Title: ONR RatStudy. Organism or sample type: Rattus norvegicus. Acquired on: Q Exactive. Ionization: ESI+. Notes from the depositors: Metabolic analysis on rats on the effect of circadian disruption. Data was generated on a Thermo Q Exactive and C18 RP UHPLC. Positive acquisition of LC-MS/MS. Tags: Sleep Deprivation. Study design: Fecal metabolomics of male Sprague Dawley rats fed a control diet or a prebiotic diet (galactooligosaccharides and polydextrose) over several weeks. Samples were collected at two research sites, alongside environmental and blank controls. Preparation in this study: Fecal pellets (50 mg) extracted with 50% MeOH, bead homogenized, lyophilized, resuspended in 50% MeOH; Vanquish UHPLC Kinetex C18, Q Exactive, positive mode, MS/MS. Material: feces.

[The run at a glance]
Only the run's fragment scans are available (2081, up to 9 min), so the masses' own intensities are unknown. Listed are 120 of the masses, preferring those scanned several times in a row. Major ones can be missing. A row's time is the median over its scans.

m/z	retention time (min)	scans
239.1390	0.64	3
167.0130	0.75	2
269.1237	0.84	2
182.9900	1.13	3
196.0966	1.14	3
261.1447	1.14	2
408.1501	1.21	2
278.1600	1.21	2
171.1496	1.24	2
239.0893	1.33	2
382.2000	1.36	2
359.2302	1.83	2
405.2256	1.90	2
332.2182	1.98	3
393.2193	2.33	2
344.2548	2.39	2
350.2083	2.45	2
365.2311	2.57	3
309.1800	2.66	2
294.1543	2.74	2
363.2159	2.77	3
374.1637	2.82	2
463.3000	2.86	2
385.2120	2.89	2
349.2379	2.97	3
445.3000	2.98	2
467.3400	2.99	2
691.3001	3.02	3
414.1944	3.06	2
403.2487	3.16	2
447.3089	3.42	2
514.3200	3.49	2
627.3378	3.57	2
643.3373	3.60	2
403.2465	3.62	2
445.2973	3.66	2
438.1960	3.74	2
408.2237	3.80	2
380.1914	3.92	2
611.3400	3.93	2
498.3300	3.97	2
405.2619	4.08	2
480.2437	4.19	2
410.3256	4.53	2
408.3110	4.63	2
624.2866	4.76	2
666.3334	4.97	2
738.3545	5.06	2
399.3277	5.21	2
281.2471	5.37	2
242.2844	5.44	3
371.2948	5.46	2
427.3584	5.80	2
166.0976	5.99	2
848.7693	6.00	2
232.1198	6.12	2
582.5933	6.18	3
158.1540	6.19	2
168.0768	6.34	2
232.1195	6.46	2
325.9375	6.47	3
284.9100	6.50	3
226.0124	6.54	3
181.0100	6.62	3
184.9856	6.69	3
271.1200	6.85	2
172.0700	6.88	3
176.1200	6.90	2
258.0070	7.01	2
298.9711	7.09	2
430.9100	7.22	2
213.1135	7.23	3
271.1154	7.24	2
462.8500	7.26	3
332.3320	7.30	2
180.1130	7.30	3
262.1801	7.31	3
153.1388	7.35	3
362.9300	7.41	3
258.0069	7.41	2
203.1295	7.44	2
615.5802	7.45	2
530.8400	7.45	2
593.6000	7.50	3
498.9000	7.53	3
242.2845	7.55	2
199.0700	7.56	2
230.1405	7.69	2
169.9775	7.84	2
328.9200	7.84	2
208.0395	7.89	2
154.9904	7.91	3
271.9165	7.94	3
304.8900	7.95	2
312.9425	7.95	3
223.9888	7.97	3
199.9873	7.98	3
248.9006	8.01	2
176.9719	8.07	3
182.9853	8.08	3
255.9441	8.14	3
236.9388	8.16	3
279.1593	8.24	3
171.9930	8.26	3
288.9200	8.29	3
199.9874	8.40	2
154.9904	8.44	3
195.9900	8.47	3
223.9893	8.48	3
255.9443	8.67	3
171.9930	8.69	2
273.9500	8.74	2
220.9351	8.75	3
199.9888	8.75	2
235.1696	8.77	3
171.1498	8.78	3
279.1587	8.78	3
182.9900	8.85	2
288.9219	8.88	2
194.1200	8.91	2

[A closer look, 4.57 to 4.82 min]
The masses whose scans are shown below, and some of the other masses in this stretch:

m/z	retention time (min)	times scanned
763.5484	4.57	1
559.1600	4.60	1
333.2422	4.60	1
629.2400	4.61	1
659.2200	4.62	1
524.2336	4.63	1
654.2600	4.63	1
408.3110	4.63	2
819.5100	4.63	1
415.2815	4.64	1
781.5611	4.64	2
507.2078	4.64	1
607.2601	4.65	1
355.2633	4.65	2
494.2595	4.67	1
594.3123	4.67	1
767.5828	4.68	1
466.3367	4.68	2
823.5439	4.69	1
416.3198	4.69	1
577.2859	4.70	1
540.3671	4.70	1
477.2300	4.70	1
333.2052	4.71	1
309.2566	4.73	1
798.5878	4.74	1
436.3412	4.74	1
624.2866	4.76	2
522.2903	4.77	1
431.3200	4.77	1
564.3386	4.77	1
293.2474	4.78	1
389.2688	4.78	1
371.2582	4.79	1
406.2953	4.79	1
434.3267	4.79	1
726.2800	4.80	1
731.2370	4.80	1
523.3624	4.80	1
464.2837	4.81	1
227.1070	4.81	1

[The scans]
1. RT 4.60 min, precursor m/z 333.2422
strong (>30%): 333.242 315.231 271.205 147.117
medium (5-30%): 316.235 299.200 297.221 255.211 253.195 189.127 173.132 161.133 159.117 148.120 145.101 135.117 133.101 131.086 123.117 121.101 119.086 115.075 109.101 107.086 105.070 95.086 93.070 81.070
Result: C21H33O3+; most likely C21H32O3 as [M+H]+. No structure assigned. Confidence 0.84.
Fragment ions: 81.070 C6H9+ | 93.070 C7H9+ | 95.086 C7H11+ | 105.070 C8H9+ | 107.086 C8H11+ | 109.101 C8H13+ | 115.075 C6H11O2+ | 119.086 C9H11+ | 121.101 C9H13+ | 123.117 C9H15+ | 131.086 C10H11+ | 133.101 C10H13+ | 135.117 C10H15+ (loss of C11H18O3) | 145.101 C11H13+ (loss of C10H20O3) | 147.117 C11H15+ (loss of C10H18O3) | 159.117 C12H15+ (loss of C9H18O3) | 161.133 C12H17+ (loss of C9H16O3) | 173.132 C13H17+ (loss of C8H16O3) | 189.127 C13H17O+ (loss of C8H16O2) | 253.195 C19H25+ | 255.211 C19H27+ (loss of C2H6O3) | 271.205 C19H27O+ (loss of C2H6O2) | 297.221 C21H29O+ (loss of 2 H2O) | 299.200 C20H27O2+ | 315.231 C21H31O2+ (loss of H2O) | 333.242 precursor

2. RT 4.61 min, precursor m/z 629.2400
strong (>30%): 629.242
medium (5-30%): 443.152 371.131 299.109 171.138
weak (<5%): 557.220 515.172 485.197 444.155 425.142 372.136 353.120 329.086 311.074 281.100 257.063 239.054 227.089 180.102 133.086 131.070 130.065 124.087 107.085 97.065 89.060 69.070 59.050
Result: C27H42NaO15+; most likely C27H42O15 as [M+Na]+. No structure assigned. Another ion of the same compound would help confirm this. Confidence 0.89.
Fragment ions: 59.050 C3H7O+ | 69.070 C5H9+ | 89.060 C4H9O2+ | 97.065 C6H9O+ | 107.085 C8H11+ | 131.070 C6H11O3+ | 133.086 C6H13O3+ | 171.138 C10H19O2+ | 227.089 C9H16NaO5+ | 257.063 C9H14NaO7+ | 281.100 C12H18NaO6+ | 299.109 C12H20NaO7+ | 311.074 C12H16NaO8+ | 353.120 C15H22NaO8+ | 371.131 C15H24NaO9+ | 425.142 C18H26NaO10+ | 443.152 C18H28NaO11+ (loss of C9H14O4) | 485.197 C21H34NaO11+ (loss of C6H8O4) | 515.172 C21H32NaO13+ (loss of C6H10O2) | 629.242 precursor

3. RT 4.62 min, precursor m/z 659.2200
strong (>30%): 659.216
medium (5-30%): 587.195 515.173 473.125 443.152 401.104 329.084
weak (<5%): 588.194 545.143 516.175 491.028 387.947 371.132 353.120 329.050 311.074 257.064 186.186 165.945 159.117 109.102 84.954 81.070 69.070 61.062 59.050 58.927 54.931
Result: C27H40NaO17+; most likely C27H40O17 as [M+Na]+. No structure assigned. Another ion of the same compound would help confirm this. Confidence 0.80.
Fragment ions: 59.050 C3H7O+ | 69.070 C5H9+ | 81.070 C6H9+ | 109.102 C8H13+ | 159.117 C12H15+ | 257.064 C9H14NaO7+ | 329.084 C12H18NaO9+ | 353.120 C15H22NaO8+ | 401.104 C15H22NaO11+ | 443.152 C18H28NaO11+ | 473.125 C18H26NaO13+ (loss of C9H14O4) | 491.028 C15H16NaO17+ (loss of C12H24) | 515.173 C21H32NaO13+ (loss of C6H8O4) | 659.216 precursor

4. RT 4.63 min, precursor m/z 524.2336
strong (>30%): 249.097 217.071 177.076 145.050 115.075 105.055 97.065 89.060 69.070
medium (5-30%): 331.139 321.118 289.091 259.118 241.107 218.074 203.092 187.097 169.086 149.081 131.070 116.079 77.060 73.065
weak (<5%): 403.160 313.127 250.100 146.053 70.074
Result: C22H38NO13+; most likely C22H34O13 as [M+NH4]+. No structure assigned. Confidence 0.84.
Fragment ions: 69.070 C5H9+ | 73.065 C4H9O+ | 77.060 C3H9O2+ | 89.060 C4H9O2+ | 97.065 C6H9O+ | 105.055 C4H9O3+ | 115.075 C6H11O2+ | 131.070 C6H11O3+ | 145.050 C6H9O4+ | 149.081 C6H13O4+ | 169.086 C9H13O3+ | 177.076 C7H13O5+ | 187.097 C9H15O4+ | 203.092 C9H15O5+ | 217.071 C9H13O6+ | 241.107 C12H17O5+ | 249.097 C10H17O7+ | 259.118 C12H19O6+ | 289.091 C12H17O8+ | 321.118 C13H21O9+ | 331.139 C15H23O8+ (loss of C7H15NO5)

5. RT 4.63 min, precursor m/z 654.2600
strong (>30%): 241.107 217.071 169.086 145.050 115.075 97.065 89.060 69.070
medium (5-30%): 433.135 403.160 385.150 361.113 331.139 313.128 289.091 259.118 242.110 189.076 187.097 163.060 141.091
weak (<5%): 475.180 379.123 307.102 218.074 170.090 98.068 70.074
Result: Appears at about the same time as scan 3, and the two masses fit one molecule, C27H40O17, as [M+Na]+ there and [M+NH4]+ here. That would make the ion C27H44NO17+.
Fragment ions: 69.070 C5H9+ | 89.060 C4H9O2+ | 97.065 C6H9O+ | 115.075 C6H11O2+ | 141.091 C8H13O2+ | 145.050 C6H9O4+ | 163.060 C6H11O5+ | 169.086 C9H13O3+ | 187.097 C9H15O4+ | 189.076 C8H13O5+ | 217.071 C9H13O6+ | 241.107 C12H17O5+ | 259.118 C12H19O6+ | 289.091 C12H17O8+ | 313.128 C15H21O7+ | 331.139 C15H23O8+ | 361.113 C15H21O10+ | 385.150 C18H25O9+ | 403.160 C18H27O10+ | 433.135 C18H25O12+ | 475.180 C21H31O12+ (loss of C6H13NO5)

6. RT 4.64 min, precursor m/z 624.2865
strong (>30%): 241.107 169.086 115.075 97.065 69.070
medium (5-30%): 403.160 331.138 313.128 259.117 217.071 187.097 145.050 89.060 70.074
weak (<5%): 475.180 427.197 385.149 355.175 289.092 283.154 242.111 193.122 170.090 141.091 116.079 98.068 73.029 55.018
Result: C27H46NO15+; most likely C27H42O15 as [M+NH4]+. No structure assigned. Confidence 0.98. Class: Carboxylic acids and derivatives.
Fragment ions: 69.070 C5H9+ | 89.060 C4H9O2+ | 97.065 C6H9O+ | 115.075 C6H11O2+ | 141.091 C8H13O2+ | 145.050 C6H9O4+ | 169.086 C9H13O3+ | 187.097 C9H15O4+ | 217.071 C9H13O6+ | 241.107 C12H17O5+ | 259.117 C12H19O6+ | 313.128 C15H21O7+ | 331.138 C15H23O8+ | 403.160 C18H27O10+

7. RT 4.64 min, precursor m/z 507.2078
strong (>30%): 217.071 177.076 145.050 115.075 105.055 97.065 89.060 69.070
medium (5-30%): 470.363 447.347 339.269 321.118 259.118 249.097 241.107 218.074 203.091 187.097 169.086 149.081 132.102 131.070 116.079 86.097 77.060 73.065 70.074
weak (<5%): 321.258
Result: Comes out with scan 4, and the two masses fit one molecule, C22H34O13, as [M+NH4]+ there and [M+H]+ here. Going by this scan only: Fragments with one fitting formula: 105.055 C4H9O3+, 89.060 C4H9O2+, 86.097 C5H12N+, 77.060 C3H9O2+, 73.065 C4H9O+, 69.070 C5H9+.

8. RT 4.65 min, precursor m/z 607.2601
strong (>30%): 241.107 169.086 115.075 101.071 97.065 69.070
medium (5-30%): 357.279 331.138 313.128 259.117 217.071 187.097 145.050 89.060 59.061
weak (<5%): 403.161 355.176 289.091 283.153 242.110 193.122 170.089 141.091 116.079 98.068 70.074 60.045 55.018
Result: Elutes with scan 2, and the two masses fit one molecule, C27H42O15, as [M+Na]+ there and [M+H]+ here. The ion is then C27H43O15+.
Fragment ions: 69.070 C5H9+ | 89.060 C4H9O2+ | 97.065 C6H9O+ | 115.075 C6H11O2+ | 145.050 C6H9O4+ | 169.086 C9H13O3+ | 187.097 C9H15O4+ | 217.071 C9H13O6+ | 241.107 C12H17O5+ | 259.117 C12H19O6+ | 313.128 C15H21O7+ | 331.138 C15H23O8+ | 355.176 C18H27O7+

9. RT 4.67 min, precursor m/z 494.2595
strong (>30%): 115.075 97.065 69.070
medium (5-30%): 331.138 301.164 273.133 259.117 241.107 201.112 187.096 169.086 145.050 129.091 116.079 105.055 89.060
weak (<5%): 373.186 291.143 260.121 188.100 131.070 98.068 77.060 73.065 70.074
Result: Fragments with one fitting formula: 105.055 C4H9O3+, 89.060 C4H9O2+, 69.070 C5H9+. Ranked ion formulas (unconfirmed): C22H40NO11+, score 0.41.

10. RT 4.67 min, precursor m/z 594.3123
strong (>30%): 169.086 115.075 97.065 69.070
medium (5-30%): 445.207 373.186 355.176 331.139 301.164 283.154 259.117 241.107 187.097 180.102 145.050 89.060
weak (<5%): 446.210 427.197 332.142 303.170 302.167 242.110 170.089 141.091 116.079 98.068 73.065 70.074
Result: C27H48NO13+; most likely C27H44O13 as [M+NH4]+. No structure assigned. Confidence 0.95.
Fragment ions: 69.070 C5H9+ | 89.060 C4H9O2+ | 97.065 C6H9O+ | 115.075 C6H11O2+ | 145.050 C6H9O4+ | 169.086 C9H13O3+ | 180.102 C10H14NO2+ | 187.097 C9H15O4+ | 241.107 C12H17O5+ | 259.117 C12H19O6+ | 283.154 C15H23O5+ | 301.164 C15H25O6+ | 331.139 C15H23O8+ | 355.176 C18H27O7+ | 373.186 C18H29O8+ | 445.207 C21H33O10+ (loss of C6H15NO3)

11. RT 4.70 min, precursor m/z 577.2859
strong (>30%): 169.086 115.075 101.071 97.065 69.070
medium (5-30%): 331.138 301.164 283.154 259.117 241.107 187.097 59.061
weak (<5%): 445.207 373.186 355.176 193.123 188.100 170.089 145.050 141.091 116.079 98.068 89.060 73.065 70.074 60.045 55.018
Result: Comes out with scan 10, and the two masses fit one molecule, C27H44O13, as [M+NH4]+ there and [M+H]+ here. So this ion is probably C27H45O13+.
Fragment ions: 69.070 C5H9+ | 89.060 C4H9O2+ | 97.065 C6H9O+ | 115.075 C6H11O2+ | 145.050 C6H9O4+ | 169.086 C9H13O3+ | 187.097 C9H15O4+ | 241.107 C12H17O5+ | 259.117 C12H19O6+ | 283.154 C15H23O5+ | 301.164 C15H25O6+ | 331.138 C15H23O8+ | 355.176 C18H27O7+ | 373.186 C18H29O8+

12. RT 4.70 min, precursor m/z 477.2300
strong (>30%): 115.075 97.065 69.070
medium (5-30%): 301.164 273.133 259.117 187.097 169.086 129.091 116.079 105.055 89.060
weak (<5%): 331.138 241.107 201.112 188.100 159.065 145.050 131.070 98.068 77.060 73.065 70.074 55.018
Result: Fragments with one fitting formula: 105.055 C4H9O3+, 89.060 C4H9O2+, 69.070 C5H9+. Ranked ion formulas (unconfirmed): C26H37O6S+, score 0.25; C20H38NaO11+, score 0.10.

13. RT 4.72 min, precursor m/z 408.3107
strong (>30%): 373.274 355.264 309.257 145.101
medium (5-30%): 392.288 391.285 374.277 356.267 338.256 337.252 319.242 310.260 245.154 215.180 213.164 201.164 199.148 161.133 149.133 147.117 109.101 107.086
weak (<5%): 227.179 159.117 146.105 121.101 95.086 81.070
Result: [M+NH4]+ of C24H38O4. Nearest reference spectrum 12-Ketolithocholic acid, CC(CCC(=O)O)C1CCC2C3CCC4CC(O)CCC4(C)C3CC(=O)C12C; the fit is partial, so an isomer is as likely.
Fragment ions: 81.070 C6H9+ | 95.086 C7H11+ | 107.086 C8H11+ | 109.101 C8H13+ | 121.101 C9H13+ | 145.101 C11H13+ | 147.117 C11H15+ | 149.133 C11H17+ | 159.117 C12H15+ | 161.133 C12H17+ | 199.148 C15H19+ | 201.164 C15H21+ | 213.164 C16H21+ | 215.180 C16H23+ (loss of C8H19NO4) | 309.257 C23H33+ | 337.252 C24H33O+ | 355.264 C24H35O2+ (loss of 2 H2O + NH3) | 373.274 C24H37O3+ (loss of H2O + NH3) | 391.285 C24H39O4+ (loss of NH3)

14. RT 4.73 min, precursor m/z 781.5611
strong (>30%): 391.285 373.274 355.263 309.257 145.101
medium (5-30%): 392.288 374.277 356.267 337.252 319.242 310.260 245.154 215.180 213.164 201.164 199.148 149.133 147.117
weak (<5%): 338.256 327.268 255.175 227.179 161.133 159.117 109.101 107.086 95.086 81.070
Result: Appears at about the same time as scan 13, and together they fit one molecule, C24H38O4, as [M+NH4]+ there and [2M+H]+ here. So this ion is probably C48H77O8+.
Fragment ions: 81.070 C6H9+ | 95.086 C7H11+ | 107.086 C8H11+ | 109.101 C8H13+ | 145.101 C11H13+ | 147.117 C11H15+ | 149.133 C11H17+ | 161.133 C12H17+ | 199.148 C15H19+ | 201.164 C15H21+ | 213.164 C16H21+ | 215.180 C16H23+ | 245.154 C16H21O2+ | 309.257 C23H33+ | 319.242 C24H31+ | 327.268 C23H35O+ | 337.252 C24H33O+ | 355.263 C24H35O2+ | 373.274 C24H37O3+ | 391.285 C24H39O4+

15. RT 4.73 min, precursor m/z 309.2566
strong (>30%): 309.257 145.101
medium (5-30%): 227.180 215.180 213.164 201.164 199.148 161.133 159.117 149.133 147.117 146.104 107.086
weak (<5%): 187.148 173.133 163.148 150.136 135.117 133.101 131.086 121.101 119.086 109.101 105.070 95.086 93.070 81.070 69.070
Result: The ion is C23H33+. Possibly formed in the source. Confidence 0.93.
Fragment ions: 69.070 C5H9+ | 81.070 C6H9+ | 93.070 C7H9+ | 95.086 C7H11+ | 105.070 C8H9+ | 107.086 C8H11+ | 109.101 C8H13+ | 119.086 C9H11+ (loss of C14H22) | 121.101 C9H13+ (loss of C14H20) | 131.086 C10H11+ (loss of C13H22) | 133.101 C10H13+ (loss of C13H20) | 135.117 C10H15+ (loss of C13H18) | 145.101 C11H13+ (loss of C12H20) | 147.117 C11H15+ (loss of C12H18) | 149.133 C11H17+ (loss of C12H16) | 159.117 C12H15+ (loss of C11H18) | 161.133 C12H17+ (loss of C11H16) | 163.148 C12H19+ (loss of C11H14) | 173.133 C13H17+ (loss of C10H16) | 187.148 C14H19+ (loss of C9H14) | 199.148 C15H19+ (loss of C8H14) | 201.164 C15H21+ (loss of C8H12) | 213.164 C16H21+ (loss of C7H12) | 215.180 C16H23+ (loss of C7H10) | 227.180 C17H23+ (loss of C6H10) | 309.257 precursor

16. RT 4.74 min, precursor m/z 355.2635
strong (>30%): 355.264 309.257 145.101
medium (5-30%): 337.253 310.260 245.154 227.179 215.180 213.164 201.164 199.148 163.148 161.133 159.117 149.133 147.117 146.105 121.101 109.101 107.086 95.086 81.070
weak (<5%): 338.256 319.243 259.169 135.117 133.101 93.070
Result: Appears at about the same time as scan 13, and the two masses fit one molecule, C24H38O4, as [M+NH4]+ there and [M+H-2H2O]+ here. The ion is then C24H35O2+.
Fragment ions: 81.070 C6H9+ | 93.070 C7H9+ | 95.086 C7H11+ | 107.086 C8H11+ | 109.101 C8H13+ | 121.101 C9H13+ | 133.101 C10H13+ | 135.117 C10H15+ | 145.101 C11H13+ | 147.117 C11H15+ | 149.133 C11H17+ | 159.117 C12H15+ (loss of C12H20O2) | 161.133 C12H17+ (loss of C12H18O2) | 163.148 C12H19+ (loss of C12H16O2) | 199.148 C15H19+ (loss of C9H16O2) | 201.164 C15H21+ (loss of C9H14O2) | 213.164 C16H21+ (loss of C8H14O2) | 215.180 C16H23+ (loss of C8H12O2) | 227.179 C17H23+ (loss of C7H12O2) | 245.154 C16H21O2+ (loss of C8H14) | 259.169 C17H23O2+ (loss of C7H12) | 309.257 C23H33+ (loss of CH2O2) | 319.243 C24H31+ (loss of 2 H2O) | 337.253 C24H33O+ (loss of H2O) | 355.264 precursor

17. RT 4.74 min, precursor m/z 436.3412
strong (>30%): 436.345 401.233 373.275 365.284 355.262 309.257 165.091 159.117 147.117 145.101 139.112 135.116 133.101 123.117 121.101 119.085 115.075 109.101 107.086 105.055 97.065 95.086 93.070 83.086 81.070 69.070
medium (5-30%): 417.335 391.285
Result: C26H46NO4+; most likely C26H42O4 as [M+NH4]+. No structure assigned. Confidence 0.92.
Chance of each structure for C26H42O4 [M+NH4]+: CCOC(=O)CCC(C)C1CCC2C3CCC4CC(O)CCC4(C)C3CC(=O)C12C (in silico) (0.12) | COC(=O)CCC(C)C1CCC2C3CCC4CC(OC)CCC4(C)C3CC(=O)C12C (0.06) | CCC1C(=O)C2C3CCC(C(C)CCC(=O)O)C3(C)CCC2C2(C)CCC(O)CC12 (0.03) | none of these (0.79)
Fragment ions: 69.070 C5H9+ | 81.070 C6H9+ | 83.086 C6H11+ | 93.070 C7H9+ | 95.086 C7H11+ | 97.065 C6H9O+ | 105.055 C4H9O3+ | 107.086 C8H11+ | 109.101 C8H13+ | 115.075 C6H11O2+ | 119.085 C9H11+ | 121.101 C9H13+ | 123.117 C9H15+ | 133.101 C10H13+ | 135.116 C10H15+ | 139.112 C9H15O+ | 145.101 C11H13+ | 147.117 C11H15+ | 159.117 C12H15+ | 165.091 C10H13O2+ | 309.257 C23H33+ | 355.262 C24H35O2+ | 365.284 C26H37O+ | 373.275 C24H37O3+ | 391.285 C24H39O4+ (loss of C2H7N) | 436.345 precursor

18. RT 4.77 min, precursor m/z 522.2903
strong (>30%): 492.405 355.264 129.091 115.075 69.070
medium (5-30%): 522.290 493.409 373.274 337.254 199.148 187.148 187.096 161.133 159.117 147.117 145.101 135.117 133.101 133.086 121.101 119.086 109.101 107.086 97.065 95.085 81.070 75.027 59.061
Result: Fragments with one fitting formula: 161.133 C12H17+, 159.117 C12H15+, 147.117 C11H15+, 145.101 C11H13+, 135.117 C10H15+, 133.101 C10H13+, 129.091 C7H13O2+, 121.101 C9H13+, 119.086 C9H11+, 109.101 C8H13+, 107.086 C8H11+, 95.085 C7H11+, 81.070 C6H9+, 69.070 C5H9+, 59.061 C2H7N2+. Ranked ion formulas (unconfirmed): C28H44NO6S+, score 0.09.

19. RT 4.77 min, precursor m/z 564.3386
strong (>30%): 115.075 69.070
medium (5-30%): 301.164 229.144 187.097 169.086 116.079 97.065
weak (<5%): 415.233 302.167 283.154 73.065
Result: Best ion formula, uncertain: C27H50NO11+. Confidence 0.85.
Fragment ions: 69.070 C5H9+ | 97.065 C6H9O+ | 115.075 C6H11O2+ | 169.086 C9H13O3+ | 187.097 C9H15O4+ | 229.144 C12H21O4+ | 283.154 C15H23O5+ | 301.164 C15H25O6+

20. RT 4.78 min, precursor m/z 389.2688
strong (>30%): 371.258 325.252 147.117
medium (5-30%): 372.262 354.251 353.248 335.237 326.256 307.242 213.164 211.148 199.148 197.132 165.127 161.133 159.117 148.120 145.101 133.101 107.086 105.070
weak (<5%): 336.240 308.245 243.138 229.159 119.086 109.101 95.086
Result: The ion is C24H37O4+. Confidence 1.00.
Fragment ions: 95.086 C7H11+ | 105.070 C8H9+ | 107.086 C8H11+ | 109.101 C8H13+ | 119.086 C9H11+ | 133.101 C10H13+ | 145.101 C11H13+ | 147.117 C11H15+ | 159.117 C12H15+ | 161.133 C12H17+ | 165.127 C11H17O+ | 197.132 C15H17+ (loss of C9H20O4) | 199.148 C15H19+ (loss of C9H18O4) | 211.148 C16H19+ (loss of C8H18O4) | 213.164 C16H21+ (loss of C8H16O4) | 229.159 C16H21O+ (loss of C8H16O3) | 243.138 C16H19O2+ (loss of C8H18O2) | 307.242 C23H31+ | 325.252 C23H33O+ (loss of CH2O2 + H2O) | 335.237 C24H31O+ (loss of 3 H2O) | 353.248 C24H33O2+ (loss of 2 H2O) | 371.258 C24H35O3+ (loss of H2O)

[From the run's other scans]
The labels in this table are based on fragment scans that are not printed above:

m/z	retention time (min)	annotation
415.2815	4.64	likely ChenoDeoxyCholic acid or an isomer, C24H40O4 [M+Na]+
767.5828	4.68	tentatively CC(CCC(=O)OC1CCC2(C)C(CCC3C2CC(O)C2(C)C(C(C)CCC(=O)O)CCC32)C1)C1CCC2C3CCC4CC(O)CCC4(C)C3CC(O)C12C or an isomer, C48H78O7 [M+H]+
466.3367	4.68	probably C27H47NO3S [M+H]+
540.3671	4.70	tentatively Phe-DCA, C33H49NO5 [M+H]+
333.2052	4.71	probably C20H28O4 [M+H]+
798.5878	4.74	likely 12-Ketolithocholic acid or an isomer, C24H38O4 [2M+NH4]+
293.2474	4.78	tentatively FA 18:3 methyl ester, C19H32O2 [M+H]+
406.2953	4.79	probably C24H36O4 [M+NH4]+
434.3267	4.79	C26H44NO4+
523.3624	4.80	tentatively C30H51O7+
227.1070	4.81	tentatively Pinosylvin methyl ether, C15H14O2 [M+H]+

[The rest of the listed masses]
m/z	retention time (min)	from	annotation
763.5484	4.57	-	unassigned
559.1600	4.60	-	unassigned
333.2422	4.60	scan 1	probably C21H32O3 [M+H]+
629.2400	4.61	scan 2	probably C27H42O15 [M+Na]+
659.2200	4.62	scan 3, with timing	probably [M+Na]+ of the molecule that gives 654.2600 (C27H40O17)
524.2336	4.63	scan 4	probably C22H34O13 [M+NH4]+
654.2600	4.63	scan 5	probably C27H40O17 [M+NH4]+
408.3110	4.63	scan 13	tentatively 12-Ketolithocholic acid or an isomer, C24H38O4 [M+NH4]+
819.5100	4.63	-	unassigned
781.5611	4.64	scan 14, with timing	probably [2M+H]+ of the molecule that gives 408.3110 (tentatively 12-Ketolithocholic acid or an isomer)
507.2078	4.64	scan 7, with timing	probably [M+H]+ of the molecule that gives 524.2336 (C22H34O13)
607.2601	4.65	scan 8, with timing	probably [M+H]+ of the molecule that gives 629.2400 (C27H42O15)
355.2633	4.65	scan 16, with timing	probably [M+H-2H2O]+ of the molecule that gives 408.3110 (tentatively 12-Ketolithocholic acid or an isomer)
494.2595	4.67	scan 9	unassigned
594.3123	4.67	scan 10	probably C27H44O13 [M+NH4]+
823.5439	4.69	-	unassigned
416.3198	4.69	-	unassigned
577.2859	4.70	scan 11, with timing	probably [M+H]+ of the molecule that gives 594.3123 (C27H44O13)
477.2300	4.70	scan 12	unassigned
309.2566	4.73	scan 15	probably C23H33+
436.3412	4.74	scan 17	probably C26H42O4 [M+NH4]+
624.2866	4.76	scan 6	probably C27H42O15 [M+NH4]+
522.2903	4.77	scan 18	unassigned
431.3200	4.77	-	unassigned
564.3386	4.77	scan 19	tentatively C27H50NO11+
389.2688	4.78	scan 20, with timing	probably [M+H]+ of the molecule that gives 406.2953 (C24H36O4)
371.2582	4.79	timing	probably [M+H-H2O]+ of the molecule that gives 406.2953 (C24H36O4)
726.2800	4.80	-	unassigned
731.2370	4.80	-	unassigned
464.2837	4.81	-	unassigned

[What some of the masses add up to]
- At 4.61 min, 2 masses probably come from one molecule, C27H42O15: 629.2400 [M+Na]+ and 607.2601 [M+H]+.
- At 4.63 min, 2 masses probably come from one molecule, C22H34O13: 524.2336 [M+NH4]+ and 507.2078 [M+H]+.
- At 4.63 min, 2 masses probably come from one molecule, C27H40O17: 654.2600 [M+NH4]+ and 659.2200 [M+Na]+.
- At 4.63 min, 3 masses probably come from one molecule, tentatively 12-Ketolithocholic acid or an isomer (C24H38O4): 408.3110 [M+NH4]+, 355.2633 [M+H-2H2O]+ and 781.5611 [2M+H]+.
- At 4.67 min, 2 masses probably come from one molecule, C27H44O13: 594.3123 [M+NH4]+ and 577.2859 [M+H]+.
- At 4.79 min, 3 masses probably come from one molecule, C24H36O4: 406.2953 [M+NH4]+, 389.2688 [M+H]+ and 371.2582 [M+H-H2O]+.